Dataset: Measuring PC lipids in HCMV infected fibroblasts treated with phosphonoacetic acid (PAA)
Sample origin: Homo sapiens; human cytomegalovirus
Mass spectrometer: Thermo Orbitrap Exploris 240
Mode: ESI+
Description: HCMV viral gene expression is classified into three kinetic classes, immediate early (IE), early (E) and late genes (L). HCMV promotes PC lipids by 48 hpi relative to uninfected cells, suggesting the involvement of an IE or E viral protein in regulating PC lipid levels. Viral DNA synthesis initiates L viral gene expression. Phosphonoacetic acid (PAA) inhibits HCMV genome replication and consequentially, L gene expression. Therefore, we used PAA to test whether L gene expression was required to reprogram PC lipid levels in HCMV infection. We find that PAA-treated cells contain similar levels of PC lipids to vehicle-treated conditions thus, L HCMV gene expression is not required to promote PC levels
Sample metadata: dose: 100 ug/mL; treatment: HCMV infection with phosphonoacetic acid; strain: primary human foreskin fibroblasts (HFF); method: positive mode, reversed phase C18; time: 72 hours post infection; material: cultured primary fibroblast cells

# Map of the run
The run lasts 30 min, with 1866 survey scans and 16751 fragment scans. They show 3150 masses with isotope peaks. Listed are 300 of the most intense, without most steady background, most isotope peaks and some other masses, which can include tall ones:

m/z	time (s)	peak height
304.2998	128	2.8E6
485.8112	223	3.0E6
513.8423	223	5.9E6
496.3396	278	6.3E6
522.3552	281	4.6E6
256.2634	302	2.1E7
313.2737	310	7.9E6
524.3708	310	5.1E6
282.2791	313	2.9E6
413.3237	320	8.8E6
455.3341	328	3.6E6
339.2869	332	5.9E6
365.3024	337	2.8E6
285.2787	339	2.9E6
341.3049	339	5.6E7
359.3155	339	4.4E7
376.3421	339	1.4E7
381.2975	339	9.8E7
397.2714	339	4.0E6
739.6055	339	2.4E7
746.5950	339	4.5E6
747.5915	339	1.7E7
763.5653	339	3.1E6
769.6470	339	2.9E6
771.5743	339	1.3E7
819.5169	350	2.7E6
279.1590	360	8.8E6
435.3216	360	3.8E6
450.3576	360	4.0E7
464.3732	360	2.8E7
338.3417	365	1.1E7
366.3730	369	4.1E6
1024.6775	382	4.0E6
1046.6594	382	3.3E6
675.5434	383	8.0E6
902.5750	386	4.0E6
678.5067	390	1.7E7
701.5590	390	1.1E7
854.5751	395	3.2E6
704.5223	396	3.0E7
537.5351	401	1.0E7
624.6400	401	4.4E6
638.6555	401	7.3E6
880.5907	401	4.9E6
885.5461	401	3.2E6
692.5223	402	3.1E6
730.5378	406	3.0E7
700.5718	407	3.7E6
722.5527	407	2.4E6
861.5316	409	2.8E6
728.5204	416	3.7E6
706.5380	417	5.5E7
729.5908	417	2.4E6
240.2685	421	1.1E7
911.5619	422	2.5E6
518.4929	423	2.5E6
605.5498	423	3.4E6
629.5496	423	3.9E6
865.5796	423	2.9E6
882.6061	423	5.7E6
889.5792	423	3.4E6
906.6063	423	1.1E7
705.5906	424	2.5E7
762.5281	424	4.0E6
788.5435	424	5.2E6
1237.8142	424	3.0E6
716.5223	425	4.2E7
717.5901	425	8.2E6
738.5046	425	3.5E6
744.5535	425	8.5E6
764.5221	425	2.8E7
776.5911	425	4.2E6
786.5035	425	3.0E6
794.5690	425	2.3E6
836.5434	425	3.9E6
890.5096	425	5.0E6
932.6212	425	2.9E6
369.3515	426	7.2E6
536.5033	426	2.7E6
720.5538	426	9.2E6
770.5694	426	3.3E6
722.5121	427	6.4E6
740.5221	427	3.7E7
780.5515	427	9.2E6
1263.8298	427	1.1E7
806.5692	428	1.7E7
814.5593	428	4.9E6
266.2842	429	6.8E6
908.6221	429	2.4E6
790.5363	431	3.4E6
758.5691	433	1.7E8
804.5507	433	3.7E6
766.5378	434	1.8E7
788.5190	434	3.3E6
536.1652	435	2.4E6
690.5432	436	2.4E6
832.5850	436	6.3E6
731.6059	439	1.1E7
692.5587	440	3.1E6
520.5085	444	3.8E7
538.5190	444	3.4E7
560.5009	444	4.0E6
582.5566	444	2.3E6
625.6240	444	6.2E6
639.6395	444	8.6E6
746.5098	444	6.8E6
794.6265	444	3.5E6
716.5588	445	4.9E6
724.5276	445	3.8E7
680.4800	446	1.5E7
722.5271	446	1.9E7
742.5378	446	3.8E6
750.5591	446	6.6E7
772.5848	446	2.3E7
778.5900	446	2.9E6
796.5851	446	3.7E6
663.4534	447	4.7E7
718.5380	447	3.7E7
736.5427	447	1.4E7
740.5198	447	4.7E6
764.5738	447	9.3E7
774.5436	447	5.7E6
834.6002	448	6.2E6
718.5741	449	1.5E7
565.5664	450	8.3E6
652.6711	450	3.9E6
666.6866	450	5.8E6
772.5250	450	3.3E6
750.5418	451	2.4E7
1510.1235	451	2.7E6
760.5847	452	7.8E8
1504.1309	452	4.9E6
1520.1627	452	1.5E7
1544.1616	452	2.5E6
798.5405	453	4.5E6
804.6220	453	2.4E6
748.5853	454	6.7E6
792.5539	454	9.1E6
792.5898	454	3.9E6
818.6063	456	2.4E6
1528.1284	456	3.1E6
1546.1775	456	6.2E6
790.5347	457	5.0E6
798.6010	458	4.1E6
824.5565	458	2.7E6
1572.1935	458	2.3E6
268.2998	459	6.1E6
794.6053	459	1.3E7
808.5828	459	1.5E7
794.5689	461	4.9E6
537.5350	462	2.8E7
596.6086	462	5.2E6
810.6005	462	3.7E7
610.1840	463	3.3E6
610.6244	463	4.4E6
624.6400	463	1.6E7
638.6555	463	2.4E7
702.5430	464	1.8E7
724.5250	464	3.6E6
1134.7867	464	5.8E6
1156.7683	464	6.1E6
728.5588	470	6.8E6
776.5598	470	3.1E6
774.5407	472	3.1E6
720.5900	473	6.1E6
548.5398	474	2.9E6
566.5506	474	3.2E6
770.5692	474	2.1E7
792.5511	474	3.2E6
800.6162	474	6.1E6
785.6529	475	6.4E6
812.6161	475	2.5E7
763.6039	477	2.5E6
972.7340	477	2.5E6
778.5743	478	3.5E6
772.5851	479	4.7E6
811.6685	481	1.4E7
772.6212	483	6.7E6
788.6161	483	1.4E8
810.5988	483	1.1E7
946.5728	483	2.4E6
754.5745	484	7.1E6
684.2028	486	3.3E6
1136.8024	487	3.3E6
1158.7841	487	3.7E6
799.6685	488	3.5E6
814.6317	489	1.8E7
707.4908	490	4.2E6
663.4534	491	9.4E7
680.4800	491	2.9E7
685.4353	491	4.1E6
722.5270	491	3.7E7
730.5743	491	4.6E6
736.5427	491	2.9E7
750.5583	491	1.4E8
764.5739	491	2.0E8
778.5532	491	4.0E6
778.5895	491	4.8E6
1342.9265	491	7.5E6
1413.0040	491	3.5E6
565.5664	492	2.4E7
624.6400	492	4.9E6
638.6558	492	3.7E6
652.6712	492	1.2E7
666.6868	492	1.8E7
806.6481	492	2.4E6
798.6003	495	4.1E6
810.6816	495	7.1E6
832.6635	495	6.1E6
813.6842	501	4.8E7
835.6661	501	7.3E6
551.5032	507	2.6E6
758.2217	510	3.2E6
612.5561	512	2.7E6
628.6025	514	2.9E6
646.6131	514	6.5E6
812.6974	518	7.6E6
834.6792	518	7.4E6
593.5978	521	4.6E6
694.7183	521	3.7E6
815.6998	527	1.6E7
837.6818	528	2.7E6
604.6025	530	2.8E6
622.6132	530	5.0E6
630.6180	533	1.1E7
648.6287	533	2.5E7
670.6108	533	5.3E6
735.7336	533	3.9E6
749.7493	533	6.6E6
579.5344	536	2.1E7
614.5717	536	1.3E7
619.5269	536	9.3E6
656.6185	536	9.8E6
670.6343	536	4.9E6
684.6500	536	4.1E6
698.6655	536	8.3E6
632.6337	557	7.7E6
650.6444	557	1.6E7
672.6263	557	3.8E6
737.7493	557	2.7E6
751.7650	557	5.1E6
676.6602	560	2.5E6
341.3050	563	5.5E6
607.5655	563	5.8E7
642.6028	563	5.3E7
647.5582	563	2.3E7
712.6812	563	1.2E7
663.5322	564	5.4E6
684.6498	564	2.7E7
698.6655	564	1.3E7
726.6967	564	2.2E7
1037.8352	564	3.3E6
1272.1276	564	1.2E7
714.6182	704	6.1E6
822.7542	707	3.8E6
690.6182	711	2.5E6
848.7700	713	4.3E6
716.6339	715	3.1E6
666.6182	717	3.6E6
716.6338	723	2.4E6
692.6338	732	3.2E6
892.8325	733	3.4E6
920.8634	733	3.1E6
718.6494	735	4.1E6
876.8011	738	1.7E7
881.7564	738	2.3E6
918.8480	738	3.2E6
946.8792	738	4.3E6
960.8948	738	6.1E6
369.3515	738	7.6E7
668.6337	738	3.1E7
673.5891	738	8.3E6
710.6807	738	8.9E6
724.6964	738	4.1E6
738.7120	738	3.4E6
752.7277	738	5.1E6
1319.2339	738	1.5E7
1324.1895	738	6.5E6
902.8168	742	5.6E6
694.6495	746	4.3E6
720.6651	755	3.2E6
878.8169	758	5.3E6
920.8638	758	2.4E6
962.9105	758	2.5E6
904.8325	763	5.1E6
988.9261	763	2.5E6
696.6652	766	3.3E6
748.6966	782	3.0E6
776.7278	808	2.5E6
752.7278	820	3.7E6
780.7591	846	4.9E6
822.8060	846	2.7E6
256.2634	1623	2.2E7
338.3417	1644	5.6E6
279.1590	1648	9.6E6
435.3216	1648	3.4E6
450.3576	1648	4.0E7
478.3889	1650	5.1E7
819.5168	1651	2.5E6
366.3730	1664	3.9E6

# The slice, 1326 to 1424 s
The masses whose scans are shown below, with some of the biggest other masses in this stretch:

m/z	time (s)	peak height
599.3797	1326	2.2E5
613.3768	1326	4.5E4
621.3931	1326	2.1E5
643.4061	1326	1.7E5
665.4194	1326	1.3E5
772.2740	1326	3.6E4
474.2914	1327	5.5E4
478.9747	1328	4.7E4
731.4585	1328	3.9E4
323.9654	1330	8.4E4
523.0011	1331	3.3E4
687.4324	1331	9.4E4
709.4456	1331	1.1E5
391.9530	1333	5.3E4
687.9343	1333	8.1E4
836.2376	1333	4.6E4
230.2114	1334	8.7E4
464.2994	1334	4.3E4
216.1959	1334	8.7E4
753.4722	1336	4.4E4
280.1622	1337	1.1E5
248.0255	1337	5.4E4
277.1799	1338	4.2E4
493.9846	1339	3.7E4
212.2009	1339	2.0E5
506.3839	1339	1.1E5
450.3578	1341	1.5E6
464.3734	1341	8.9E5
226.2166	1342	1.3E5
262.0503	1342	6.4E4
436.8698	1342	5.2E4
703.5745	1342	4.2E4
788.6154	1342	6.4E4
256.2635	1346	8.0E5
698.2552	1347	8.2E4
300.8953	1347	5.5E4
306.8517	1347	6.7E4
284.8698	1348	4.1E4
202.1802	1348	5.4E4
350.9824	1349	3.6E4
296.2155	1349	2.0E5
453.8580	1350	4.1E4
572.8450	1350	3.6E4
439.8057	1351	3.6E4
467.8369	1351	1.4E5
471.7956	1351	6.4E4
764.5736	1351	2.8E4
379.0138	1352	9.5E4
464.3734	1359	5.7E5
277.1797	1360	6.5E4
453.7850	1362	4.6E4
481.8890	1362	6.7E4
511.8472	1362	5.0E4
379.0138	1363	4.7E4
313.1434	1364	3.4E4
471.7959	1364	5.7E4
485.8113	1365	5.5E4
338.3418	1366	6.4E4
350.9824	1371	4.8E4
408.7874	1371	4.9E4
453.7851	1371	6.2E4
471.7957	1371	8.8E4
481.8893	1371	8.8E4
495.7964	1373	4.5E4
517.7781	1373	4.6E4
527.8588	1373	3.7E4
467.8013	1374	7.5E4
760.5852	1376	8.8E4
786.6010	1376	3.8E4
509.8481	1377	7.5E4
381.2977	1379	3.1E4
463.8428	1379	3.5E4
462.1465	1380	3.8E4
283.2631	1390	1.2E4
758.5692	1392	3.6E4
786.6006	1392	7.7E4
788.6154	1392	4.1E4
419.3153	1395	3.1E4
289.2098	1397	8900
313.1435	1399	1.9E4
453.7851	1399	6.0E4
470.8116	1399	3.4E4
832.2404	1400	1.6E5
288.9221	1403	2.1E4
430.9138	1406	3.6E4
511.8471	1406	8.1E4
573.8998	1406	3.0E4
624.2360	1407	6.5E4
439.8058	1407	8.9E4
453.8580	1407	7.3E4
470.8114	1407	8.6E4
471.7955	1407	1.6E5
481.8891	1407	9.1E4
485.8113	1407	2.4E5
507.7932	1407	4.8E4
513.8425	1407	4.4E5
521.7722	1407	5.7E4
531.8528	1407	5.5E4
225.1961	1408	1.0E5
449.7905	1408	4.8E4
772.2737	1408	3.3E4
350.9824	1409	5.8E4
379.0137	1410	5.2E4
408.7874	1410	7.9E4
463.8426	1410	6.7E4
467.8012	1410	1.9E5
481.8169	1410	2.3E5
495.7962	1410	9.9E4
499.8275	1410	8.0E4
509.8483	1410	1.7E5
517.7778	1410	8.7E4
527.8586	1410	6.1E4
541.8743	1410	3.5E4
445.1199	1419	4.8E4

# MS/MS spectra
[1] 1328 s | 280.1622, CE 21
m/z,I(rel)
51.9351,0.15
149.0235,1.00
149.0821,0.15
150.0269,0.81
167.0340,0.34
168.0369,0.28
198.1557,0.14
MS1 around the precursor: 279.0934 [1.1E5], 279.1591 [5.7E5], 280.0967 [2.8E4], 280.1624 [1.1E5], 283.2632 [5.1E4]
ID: Composition C16H23O4+; not identified further. What was isolated is the M+1 isotope of that ion.

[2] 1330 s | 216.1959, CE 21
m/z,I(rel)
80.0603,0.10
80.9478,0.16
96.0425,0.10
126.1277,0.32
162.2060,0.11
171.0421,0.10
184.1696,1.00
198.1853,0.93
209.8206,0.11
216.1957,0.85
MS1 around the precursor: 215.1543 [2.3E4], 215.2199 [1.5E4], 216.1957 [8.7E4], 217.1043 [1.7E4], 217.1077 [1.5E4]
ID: Likely formula C12H25NO2 ([M+H]+, ion C12H26NO2+).
Peaks:
216.1957 C12H26NO2+ (precursor)
198.1853 C12H24NO+ (loss of H2O)
184.1696 C11H22NO+ (loss of CH4O)
126.1277 C8H16N+ (loss of C4H10O2)

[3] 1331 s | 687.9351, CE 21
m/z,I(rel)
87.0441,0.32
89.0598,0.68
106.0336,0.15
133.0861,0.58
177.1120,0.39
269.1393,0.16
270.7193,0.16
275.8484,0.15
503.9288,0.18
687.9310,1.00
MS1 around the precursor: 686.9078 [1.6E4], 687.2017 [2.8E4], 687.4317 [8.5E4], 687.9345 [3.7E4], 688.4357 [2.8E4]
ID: No annotation. The spectrum may be mixed.

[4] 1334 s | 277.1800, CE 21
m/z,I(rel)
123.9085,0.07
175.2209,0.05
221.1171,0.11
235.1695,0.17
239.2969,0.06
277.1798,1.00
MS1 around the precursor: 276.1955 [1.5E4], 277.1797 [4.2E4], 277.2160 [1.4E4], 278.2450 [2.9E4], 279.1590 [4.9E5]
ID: Composition C17H25O3+; not identified further.
Peaks:
277.1798 C17H25O3+ (precursor)
235.1695 C15H23O2+ (loss of C2H2O)
221.1171 C13H17O3+ (loss of C4H8)

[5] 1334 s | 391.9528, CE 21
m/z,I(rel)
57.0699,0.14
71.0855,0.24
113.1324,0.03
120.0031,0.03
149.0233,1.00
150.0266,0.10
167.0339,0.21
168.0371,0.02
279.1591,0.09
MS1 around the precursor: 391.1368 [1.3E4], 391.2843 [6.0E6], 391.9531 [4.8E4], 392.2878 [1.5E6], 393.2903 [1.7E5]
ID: Unassigned. The spectrum may be mixed.

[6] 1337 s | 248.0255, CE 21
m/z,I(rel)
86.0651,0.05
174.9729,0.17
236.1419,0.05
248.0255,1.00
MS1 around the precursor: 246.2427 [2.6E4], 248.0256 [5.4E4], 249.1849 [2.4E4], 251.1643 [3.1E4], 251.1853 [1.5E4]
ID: Likely Thiamethoxam urea, CN1COCN(Cc2cnc(Cl)s2)C1=O (C8H10ClN3O2S, [M+H]+). A better scan would help confirm this.
Peaks:
248.0255 C8H11ClN3O2S+ (precursor)
174.9729 C5H4ClN2OS+ (loss of C3H7NO)
Possible structures for C8H10ClN3O2S [M+H]+ (probability):
Thiamethoxam urea, CN1COCN(Cc2cnc(Cl)s2)C1=O 0.76
other 0.24

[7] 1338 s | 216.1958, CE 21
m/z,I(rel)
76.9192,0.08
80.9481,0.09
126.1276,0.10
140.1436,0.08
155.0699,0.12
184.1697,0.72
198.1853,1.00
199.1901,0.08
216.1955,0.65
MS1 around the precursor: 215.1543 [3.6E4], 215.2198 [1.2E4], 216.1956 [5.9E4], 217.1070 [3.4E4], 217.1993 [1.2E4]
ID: Likely formula C12H25NO2 ([M+H]+, ion C12H26NO2+).
Peaks:
216.1955 C12H26NO2+ (precursor)
198.1853 C12H24NO+ (loss of H2O)
184.1697 C11H22NO+ (loss of CH4O)
140.1436 C9H18N+ (loss of C3H8O2)
126.1276 C8H16N+ (loss of C4H10O2)

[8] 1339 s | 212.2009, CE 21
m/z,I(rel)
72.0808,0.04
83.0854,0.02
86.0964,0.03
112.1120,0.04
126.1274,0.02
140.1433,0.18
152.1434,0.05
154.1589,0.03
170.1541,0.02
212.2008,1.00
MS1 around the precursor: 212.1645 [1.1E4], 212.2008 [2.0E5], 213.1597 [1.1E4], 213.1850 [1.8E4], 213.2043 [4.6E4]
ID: Composition C13H26NO+; not identified further.
Peaks:
212.2008 C13H26NO+ (precursor)
170.1541 C10H20NO+ (loss of C3H6)
154.1589 C10H20N+ (loss of C3H6O)
152.1434 C10H18N+ (loss of C3H8O)
140.1433 C9H18N+ (loss of C4H8O)
126.1274 C8H16N+ (loss of C5H10O)
112.1120 C7H14N+ (loss of C6H12O)
86.0964 C5H12N+ (loss of C8H14O)
83.0854 C6H11+ (loss of C7H15NO)
72.0808 C4H10N+ (loss of C9H16O)

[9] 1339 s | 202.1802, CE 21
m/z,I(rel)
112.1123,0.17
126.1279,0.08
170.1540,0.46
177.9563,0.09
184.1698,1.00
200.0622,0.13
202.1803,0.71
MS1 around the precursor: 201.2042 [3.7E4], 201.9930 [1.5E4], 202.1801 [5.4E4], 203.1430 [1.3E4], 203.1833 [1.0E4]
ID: Likely formula C11H23NO2 ([M+H]+, ion C11H24NO2+).
Peaks:
202.1803 C11H24NO2+ (precursor)
184.1698 C11H22NO+ (loss of H2O)
170.1540 C10H20NO+ (loss of CH4O)
126.1279 C8H16N+ (loss of C3H8O2)
112.1123 C7H14N+ (loss of C4H10O2)
Possible structures for C11H23NO2 [M+H]+ (probability):
11-aminoundecanoicacid, NCCCCCCCCCCC(=O)O 0.11
other 0.89

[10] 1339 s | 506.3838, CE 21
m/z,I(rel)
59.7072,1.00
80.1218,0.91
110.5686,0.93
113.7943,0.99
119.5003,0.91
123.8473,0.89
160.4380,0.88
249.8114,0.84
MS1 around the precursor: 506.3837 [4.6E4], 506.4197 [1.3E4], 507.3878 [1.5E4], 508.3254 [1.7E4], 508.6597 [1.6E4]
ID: Ion formula probably C30H52NO5+. A better scan would help confirm this. Much of the strong signal is not assigned to this ion.

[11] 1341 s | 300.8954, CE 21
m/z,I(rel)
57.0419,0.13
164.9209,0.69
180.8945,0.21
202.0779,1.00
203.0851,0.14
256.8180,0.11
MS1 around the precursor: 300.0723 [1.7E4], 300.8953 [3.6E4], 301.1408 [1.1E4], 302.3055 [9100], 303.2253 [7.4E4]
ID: Likely inorganic or metal-containing ion. A better scan would help confirm this.

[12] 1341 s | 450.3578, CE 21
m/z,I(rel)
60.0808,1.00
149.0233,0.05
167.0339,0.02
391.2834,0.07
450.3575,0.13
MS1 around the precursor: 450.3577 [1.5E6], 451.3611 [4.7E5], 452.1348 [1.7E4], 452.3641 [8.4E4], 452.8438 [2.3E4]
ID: Composition C27H48NO4+; not identified further.
Peaks:
450.3575 C27H48NO4+ (precursor)
391.2834 C24H39O4+ (loss of C3H9N)
149.0233 C8H5O3+
60.0808 C3H10N+

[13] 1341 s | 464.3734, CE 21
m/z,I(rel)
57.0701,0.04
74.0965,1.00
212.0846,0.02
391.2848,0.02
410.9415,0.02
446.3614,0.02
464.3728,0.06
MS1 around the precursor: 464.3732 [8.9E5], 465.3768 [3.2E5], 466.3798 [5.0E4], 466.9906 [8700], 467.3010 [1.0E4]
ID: Ion formula probably C28H50NO4+.
Peaks:
464.3728 C28H50NO4+ (precursor)
74.0965 C4H12N+
57.0701 C4H9+

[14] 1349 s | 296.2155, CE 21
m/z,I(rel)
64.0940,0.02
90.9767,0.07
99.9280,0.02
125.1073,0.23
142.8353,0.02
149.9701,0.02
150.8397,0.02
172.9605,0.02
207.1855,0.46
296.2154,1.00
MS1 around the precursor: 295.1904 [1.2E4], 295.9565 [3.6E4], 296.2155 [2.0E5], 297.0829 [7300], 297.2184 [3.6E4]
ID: Tentative formulas, best first: C16H30N3S+, score 0.50. If right, neutral C16H29N3S, [M+H]+. Assuming C16H30N3S+: assigned ions: 207.1855 C13H23N2+, 125.1073 C7H13N2+.

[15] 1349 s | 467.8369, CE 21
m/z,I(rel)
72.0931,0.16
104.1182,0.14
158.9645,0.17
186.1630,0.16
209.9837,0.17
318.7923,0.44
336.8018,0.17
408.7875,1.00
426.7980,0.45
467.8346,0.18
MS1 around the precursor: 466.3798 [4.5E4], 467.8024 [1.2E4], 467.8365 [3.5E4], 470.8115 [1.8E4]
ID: Likely inorganic or metal-containing ion.

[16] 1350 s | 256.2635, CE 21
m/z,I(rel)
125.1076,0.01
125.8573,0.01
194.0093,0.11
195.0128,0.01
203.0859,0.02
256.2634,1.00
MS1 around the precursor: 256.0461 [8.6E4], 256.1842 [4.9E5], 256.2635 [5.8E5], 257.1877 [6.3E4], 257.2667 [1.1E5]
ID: Composition C16H34NO+; not identified further. Possibly formed in the source.

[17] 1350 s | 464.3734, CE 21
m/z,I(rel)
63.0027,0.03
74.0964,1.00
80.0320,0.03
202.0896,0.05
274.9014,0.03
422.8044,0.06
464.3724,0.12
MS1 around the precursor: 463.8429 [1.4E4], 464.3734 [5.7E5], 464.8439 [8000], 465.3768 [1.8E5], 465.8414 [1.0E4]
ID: Ion formula probably C28H50NO4+.
Peaks:
464.3724 C28H50NO4+ (precursor)
74.0964 C4H12N+

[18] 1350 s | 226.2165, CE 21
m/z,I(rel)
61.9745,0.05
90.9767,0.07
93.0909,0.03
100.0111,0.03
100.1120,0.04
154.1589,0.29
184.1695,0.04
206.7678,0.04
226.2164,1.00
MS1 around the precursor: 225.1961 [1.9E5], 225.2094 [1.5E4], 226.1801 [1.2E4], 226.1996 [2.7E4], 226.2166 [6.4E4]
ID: Ion formula probably C14H28NO+.
Peaks:
226.2164 C14H28NO+ (precursor)
184.1695 C11H22NO+ (loss of C3H6)
154.1589 C10H20N+ (loss of C4H8O)
100.1120 C6H14N+ (loss of C8H14O)

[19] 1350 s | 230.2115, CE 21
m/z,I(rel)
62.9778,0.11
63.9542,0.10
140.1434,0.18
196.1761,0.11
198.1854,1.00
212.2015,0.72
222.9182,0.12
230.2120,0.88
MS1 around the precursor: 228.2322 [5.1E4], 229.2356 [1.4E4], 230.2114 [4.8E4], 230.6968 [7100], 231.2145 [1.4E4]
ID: Likely formula C13H27NO2 ([M+H]+, ion C13H28NO2+).
Peaks:
230.2120 C13H28NO2+ (precursor)
212.2015 C13H26NO+ (loss of H2O)
198.1854 C12H24NO+ (loss of CH4O)
140.1434 C9H18N+ (loss of C4H10O2)

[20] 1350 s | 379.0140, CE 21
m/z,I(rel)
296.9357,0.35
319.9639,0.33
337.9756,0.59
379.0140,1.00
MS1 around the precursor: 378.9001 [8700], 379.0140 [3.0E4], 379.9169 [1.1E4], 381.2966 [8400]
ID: Likely inorganic or metal-containing ion. A better scan would help confirm this.

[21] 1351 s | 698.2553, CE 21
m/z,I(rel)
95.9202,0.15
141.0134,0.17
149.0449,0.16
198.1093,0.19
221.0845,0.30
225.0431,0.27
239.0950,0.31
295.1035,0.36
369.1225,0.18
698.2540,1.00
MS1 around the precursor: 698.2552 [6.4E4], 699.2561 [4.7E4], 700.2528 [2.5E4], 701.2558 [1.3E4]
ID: Likely siloxane background ion. A better scan would help confirm this.

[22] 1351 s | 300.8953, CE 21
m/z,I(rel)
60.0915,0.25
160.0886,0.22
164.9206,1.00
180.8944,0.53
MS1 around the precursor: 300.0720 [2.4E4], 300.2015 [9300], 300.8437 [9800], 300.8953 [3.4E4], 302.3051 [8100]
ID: Likely inorganic or metal-containing ion.

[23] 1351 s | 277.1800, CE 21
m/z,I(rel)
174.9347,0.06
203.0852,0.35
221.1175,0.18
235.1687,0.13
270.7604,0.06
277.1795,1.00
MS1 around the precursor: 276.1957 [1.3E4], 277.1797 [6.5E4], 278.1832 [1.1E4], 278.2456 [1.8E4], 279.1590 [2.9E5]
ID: Ion formula probably C17H25O3+. A better scan would help confirm this.

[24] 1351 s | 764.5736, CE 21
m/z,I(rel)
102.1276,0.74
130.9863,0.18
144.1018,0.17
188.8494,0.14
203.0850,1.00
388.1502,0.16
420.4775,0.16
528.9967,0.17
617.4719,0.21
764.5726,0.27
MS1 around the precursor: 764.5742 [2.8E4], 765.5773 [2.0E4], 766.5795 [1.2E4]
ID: Unknown.

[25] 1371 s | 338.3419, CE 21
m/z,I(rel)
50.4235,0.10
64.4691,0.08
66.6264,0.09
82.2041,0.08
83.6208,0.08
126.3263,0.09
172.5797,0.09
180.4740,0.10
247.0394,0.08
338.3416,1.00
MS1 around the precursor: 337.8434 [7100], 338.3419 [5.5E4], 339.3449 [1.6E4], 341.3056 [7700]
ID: Ion formula probably C22H44NO+. A better scan would help confirm this.

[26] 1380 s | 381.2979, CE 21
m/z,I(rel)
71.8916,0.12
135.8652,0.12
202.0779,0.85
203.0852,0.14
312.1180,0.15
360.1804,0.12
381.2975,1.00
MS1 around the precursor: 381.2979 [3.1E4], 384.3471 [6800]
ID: Tentative formulas, best first: C21H42NaO4+, score 0.09.

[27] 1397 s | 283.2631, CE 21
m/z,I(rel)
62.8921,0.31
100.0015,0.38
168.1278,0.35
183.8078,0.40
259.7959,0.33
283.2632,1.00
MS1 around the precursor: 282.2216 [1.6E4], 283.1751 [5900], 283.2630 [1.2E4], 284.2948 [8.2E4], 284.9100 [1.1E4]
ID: Ion formula probably C18H35O2+. Much of the strong signal is not assigned to this ion.

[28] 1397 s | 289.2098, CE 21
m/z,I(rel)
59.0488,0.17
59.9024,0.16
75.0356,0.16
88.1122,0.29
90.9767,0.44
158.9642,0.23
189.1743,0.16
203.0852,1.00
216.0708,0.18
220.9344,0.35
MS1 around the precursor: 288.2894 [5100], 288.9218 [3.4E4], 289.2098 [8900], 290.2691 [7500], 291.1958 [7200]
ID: Likely inorganic or metal-containing ion. A better scan would help confirm this. The spectrum may be mixed.

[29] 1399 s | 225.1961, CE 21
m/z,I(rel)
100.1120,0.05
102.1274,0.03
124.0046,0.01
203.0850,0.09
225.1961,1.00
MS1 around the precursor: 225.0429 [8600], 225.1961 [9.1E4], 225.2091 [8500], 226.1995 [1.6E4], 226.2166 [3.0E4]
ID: Ion formula probably C13H25N2O+.

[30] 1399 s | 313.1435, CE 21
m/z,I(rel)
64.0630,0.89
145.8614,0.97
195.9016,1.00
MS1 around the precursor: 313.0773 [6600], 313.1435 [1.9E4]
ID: Ion formula probably C19H21O4+. A better scan would help confirm this. Much of the strong signal is not assigned to this ion.

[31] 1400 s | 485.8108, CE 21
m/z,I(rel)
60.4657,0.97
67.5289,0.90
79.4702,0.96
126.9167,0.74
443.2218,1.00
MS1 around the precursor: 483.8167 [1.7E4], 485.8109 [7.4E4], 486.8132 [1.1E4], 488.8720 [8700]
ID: Likely inorganic or metal-containing ion. A better scan would help confirm this.

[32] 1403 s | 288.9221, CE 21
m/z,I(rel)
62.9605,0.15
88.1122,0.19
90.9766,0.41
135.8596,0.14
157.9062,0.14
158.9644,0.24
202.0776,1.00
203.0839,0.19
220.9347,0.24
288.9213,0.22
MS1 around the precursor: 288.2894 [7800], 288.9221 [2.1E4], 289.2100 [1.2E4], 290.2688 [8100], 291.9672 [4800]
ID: Likely inorganic or metal-containing ion.

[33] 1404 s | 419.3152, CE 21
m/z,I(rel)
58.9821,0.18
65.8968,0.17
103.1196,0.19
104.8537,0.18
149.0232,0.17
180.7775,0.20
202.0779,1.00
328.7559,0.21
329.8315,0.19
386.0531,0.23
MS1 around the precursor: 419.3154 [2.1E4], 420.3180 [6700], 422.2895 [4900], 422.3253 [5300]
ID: Tentative formulas, best first: C26H43O4+, score 0.12.

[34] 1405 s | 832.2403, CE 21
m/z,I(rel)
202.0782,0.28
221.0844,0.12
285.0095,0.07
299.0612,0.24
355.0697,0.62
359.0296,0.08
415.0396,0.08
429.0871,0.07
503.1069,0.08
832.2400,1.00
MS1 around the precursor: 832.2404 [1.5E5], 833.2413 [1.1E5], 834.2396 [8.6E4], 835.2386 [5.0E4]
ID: Likely siloxane background ion.

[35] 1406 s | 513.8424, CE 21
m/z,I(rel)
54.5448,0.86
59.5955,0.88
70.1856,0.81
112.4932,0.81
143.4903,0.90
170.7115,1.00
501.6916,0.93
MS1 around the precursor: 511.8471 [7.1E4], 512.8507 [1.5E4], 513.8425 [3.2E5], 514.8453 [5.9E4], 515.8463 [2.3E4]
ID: Likely inorganic or metal-containing ion. A better scan would help confirm this.

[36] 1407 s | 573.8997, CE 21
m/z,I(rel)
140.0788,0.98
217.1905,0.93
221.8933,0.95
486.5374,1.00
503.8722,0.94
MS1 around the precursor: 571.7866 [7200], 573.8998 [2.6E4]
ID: Likely inorganic or metal-containing ion.

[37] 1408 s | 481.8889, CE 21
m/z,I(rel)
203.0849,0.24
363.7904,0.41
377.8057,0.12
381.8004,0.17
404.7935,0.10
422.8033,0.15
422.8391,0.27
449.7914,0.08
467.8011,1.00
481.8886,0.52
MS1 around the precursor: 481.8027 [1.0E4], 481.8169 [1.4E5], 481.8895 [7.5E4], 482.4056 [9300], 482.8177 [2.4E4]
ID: Likely inorganic or metal-containing ion. The spectrum may be mixed.

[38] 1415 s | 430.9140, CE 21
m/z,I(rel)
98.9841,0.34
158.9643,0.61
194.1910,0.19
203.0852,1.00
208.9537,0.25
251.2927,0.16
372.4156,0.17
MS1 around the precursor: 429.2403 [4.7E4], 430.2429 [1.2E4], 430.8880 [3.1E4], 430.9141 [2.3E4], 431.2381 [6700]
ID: Likely salt cluster ion. A better scan would help confirm this. The spectrum may be mixed.

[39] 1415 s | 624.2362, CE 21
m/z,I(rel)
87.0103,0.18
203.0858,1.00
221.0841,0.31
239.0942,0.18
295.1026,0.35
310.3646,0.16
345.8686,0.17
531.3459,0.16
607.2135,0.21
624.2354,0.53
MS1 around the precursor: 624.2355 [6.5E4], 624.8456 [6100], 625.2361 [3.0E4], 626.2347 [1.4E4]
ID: Tentative formulas, best first: C32H38N3O8S+, score 0.16.

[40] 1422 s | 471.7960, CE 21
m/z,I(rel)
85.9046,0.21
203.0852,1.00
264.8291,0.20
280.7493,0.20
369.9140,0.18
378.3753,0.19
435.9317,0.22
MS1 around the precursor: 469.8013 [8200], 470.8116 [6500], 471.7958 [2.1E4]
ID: Likely inorganic or metal-containing ion.

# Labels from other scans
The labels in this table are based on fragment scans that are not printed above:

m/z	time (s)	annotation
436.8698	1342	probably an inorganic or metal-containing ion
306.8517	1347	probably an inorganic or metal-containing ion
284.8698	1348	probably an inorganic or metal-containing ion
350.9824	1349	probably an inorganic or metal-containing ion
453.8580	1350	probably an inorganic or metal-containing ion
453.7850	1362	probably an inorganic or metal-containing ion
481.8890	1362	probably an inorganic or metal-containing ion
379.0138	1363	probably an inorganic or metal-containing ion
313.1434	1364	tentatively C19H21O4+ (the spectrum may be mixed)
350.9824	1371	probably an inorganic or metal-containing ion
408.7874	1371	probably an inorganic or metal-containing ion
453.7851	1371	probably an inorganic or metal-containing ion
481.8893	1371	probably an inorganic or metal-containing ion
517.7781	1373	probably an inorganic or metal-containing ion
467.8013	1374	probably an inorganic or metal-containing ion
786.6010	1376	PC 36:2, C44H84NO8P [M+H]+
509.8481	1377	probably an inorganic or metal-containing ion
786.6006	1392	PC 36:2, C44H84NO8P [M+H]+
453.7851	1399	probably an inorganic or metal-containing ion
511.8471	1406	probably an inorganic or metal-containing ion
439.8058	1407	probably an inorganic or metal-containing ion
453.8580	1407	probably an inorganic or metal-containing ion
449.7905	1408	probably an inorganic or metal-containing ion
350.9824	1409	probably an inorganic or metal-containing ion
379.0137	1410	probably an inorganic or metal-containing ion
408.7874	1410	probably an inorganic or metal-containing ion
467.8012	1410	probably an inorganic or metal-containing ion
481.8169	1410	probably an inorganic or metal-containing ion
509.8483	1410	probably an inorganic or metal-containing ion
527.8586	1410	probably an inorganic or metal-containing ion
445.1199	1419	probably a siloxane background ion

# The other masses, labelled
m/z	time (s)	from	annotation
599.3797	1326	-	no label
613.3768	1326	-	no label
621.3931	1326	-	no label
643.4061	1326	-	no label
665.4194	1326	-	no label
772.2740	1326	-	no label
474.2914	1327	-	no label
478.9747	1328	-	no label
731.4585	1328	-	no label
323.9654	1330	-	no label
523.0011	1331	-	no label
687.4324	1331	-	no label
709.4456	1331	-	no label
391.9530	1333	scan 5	no label
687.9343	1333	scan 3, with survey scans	probably an isotope peak of 687.4324
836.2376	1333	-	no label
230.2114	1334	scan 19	probably C13H27NO2 [M+H]+
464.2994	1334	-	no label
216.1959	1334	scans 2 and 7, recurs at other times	probably C12H25NO2 [M+H]+ (perhaps background, or a peak's tail)
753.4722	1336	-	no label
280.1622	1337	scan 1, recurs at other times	perhaps an isotope peak of C16H23O4+ (perhaps background, or a peak's tail)
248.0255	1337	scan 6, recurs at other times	likely Thiamethoxam urea, C8H10ClN3O2S [M+H]+ (perhaps background, or a peak's tail)
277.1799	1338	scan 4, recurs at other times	C17H25O3+ (perhaps background, or a peak's tail)
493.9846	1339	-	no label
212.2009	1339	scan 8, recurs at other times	C13H26NO+ (perhaps background, or a peak's tail)
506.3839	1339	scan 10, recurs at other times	tentatively C30H52NO5+ (the spectrum may be mixed) (perhaps background, or a peak's tail)
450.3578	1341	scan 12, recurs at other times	C27H48NO4+ (perhaps background, or a peak's tail)
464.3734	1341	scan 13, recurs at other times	tentatively C28H50NO4+ (perhaps background, or a peak's tail)
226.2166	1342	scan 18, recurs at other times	tentatively C14H28NO+ (perhaps background, or a peak's tail)
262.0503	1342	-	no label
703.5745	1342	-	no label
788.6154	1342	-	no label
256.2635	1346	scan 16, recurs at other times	probably C16H34NO+ (perhaps background, or a peak's tail)
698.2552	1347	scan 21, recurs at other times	probably a siloxane background ion (perhaps background, or a peak's tail)
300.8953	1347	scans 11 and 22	probably an inorganic or metal-containing ion
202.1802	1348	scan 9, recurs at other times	probably C11H23NO2 [M+H]+ (perhaps background, or a peak's tail)
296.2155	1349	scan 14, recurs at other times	no label (perhaps background, or a peak's tail)
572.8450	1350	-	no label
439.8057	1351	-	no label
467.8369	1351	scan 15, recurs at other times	probably an inorganic or metal-containing ion (perhaps background, or a peak's tail)
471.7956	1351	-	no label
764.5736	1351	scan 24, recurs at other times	no label (perhaps background, or a peak's tail)
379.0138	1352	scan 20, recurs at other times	probably an inorganic or metal-containing ion (perhaps background, or a peak's tail)
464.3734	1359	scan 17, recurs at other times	tentatively C28H50NO4+ (perhaps background, or a peak's tail)
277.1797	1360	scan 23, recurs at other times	tentatively C17H25O3+ (perhaps background, or a peak's tail)
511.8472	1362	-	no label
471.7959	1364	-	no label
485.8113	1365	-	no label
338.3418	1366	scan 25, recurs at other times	tentatively C22H44NO+ (perhaps background, or a peak's tail)
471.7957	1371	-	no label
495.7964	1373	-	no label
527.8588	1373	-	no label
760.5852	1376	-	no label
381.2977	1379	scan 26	no label
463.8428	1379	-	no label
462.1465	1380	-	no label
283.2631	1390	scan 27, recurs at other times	tentatively C18H35O2+ (the spectrum may be mixed) (perhaps background, or a peak's tail)
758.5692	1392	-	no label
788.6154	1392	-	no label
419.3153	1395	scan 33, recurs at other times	no label (perhaps background, or a peak's tail)
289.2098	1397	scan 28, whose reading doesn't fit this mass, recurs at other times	no label (perhaps background, or a peak's tail)
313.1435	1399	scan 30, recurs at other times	tentatively C19H21O4+ (the spectrum may be mixed) (perhaps background, or a peak's tail)
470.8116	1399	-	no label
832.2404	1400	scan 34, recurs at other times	probably a siloxane background ion (perhaps background, or a peak's tail)
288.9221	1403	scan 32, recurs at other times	probably an inorganic or metal-containing ion (perhaps background, or a peak's tail)
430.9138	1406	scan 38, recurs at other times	probably a salt cluster ion (perhaps background, or a peak's tail)
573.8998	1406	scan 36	probably an inorganic or metal-containing ion
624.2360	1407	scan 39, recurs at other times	no label (perhaps background, or a peak's tail)
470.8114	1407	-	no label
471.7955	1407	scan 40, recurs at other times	probably an inorganic or metal-containing ion (perhaps background, or a peak's tail)
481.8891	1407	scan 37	probably an inorganic or metal-containing ion
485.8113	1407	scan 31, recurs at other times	probably an inorganic or metal-containing ion (perhaps background, or a peak's tail)
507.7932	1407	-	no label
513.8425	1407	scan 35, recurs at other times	probably an inorganic or metal-containing ion (perhaps background, or a peak's tail)
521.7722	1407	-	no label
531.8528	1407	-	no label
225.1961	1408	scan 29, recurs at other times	tentatively C13H25N2O+ (perhaps background, or a peak's tail)
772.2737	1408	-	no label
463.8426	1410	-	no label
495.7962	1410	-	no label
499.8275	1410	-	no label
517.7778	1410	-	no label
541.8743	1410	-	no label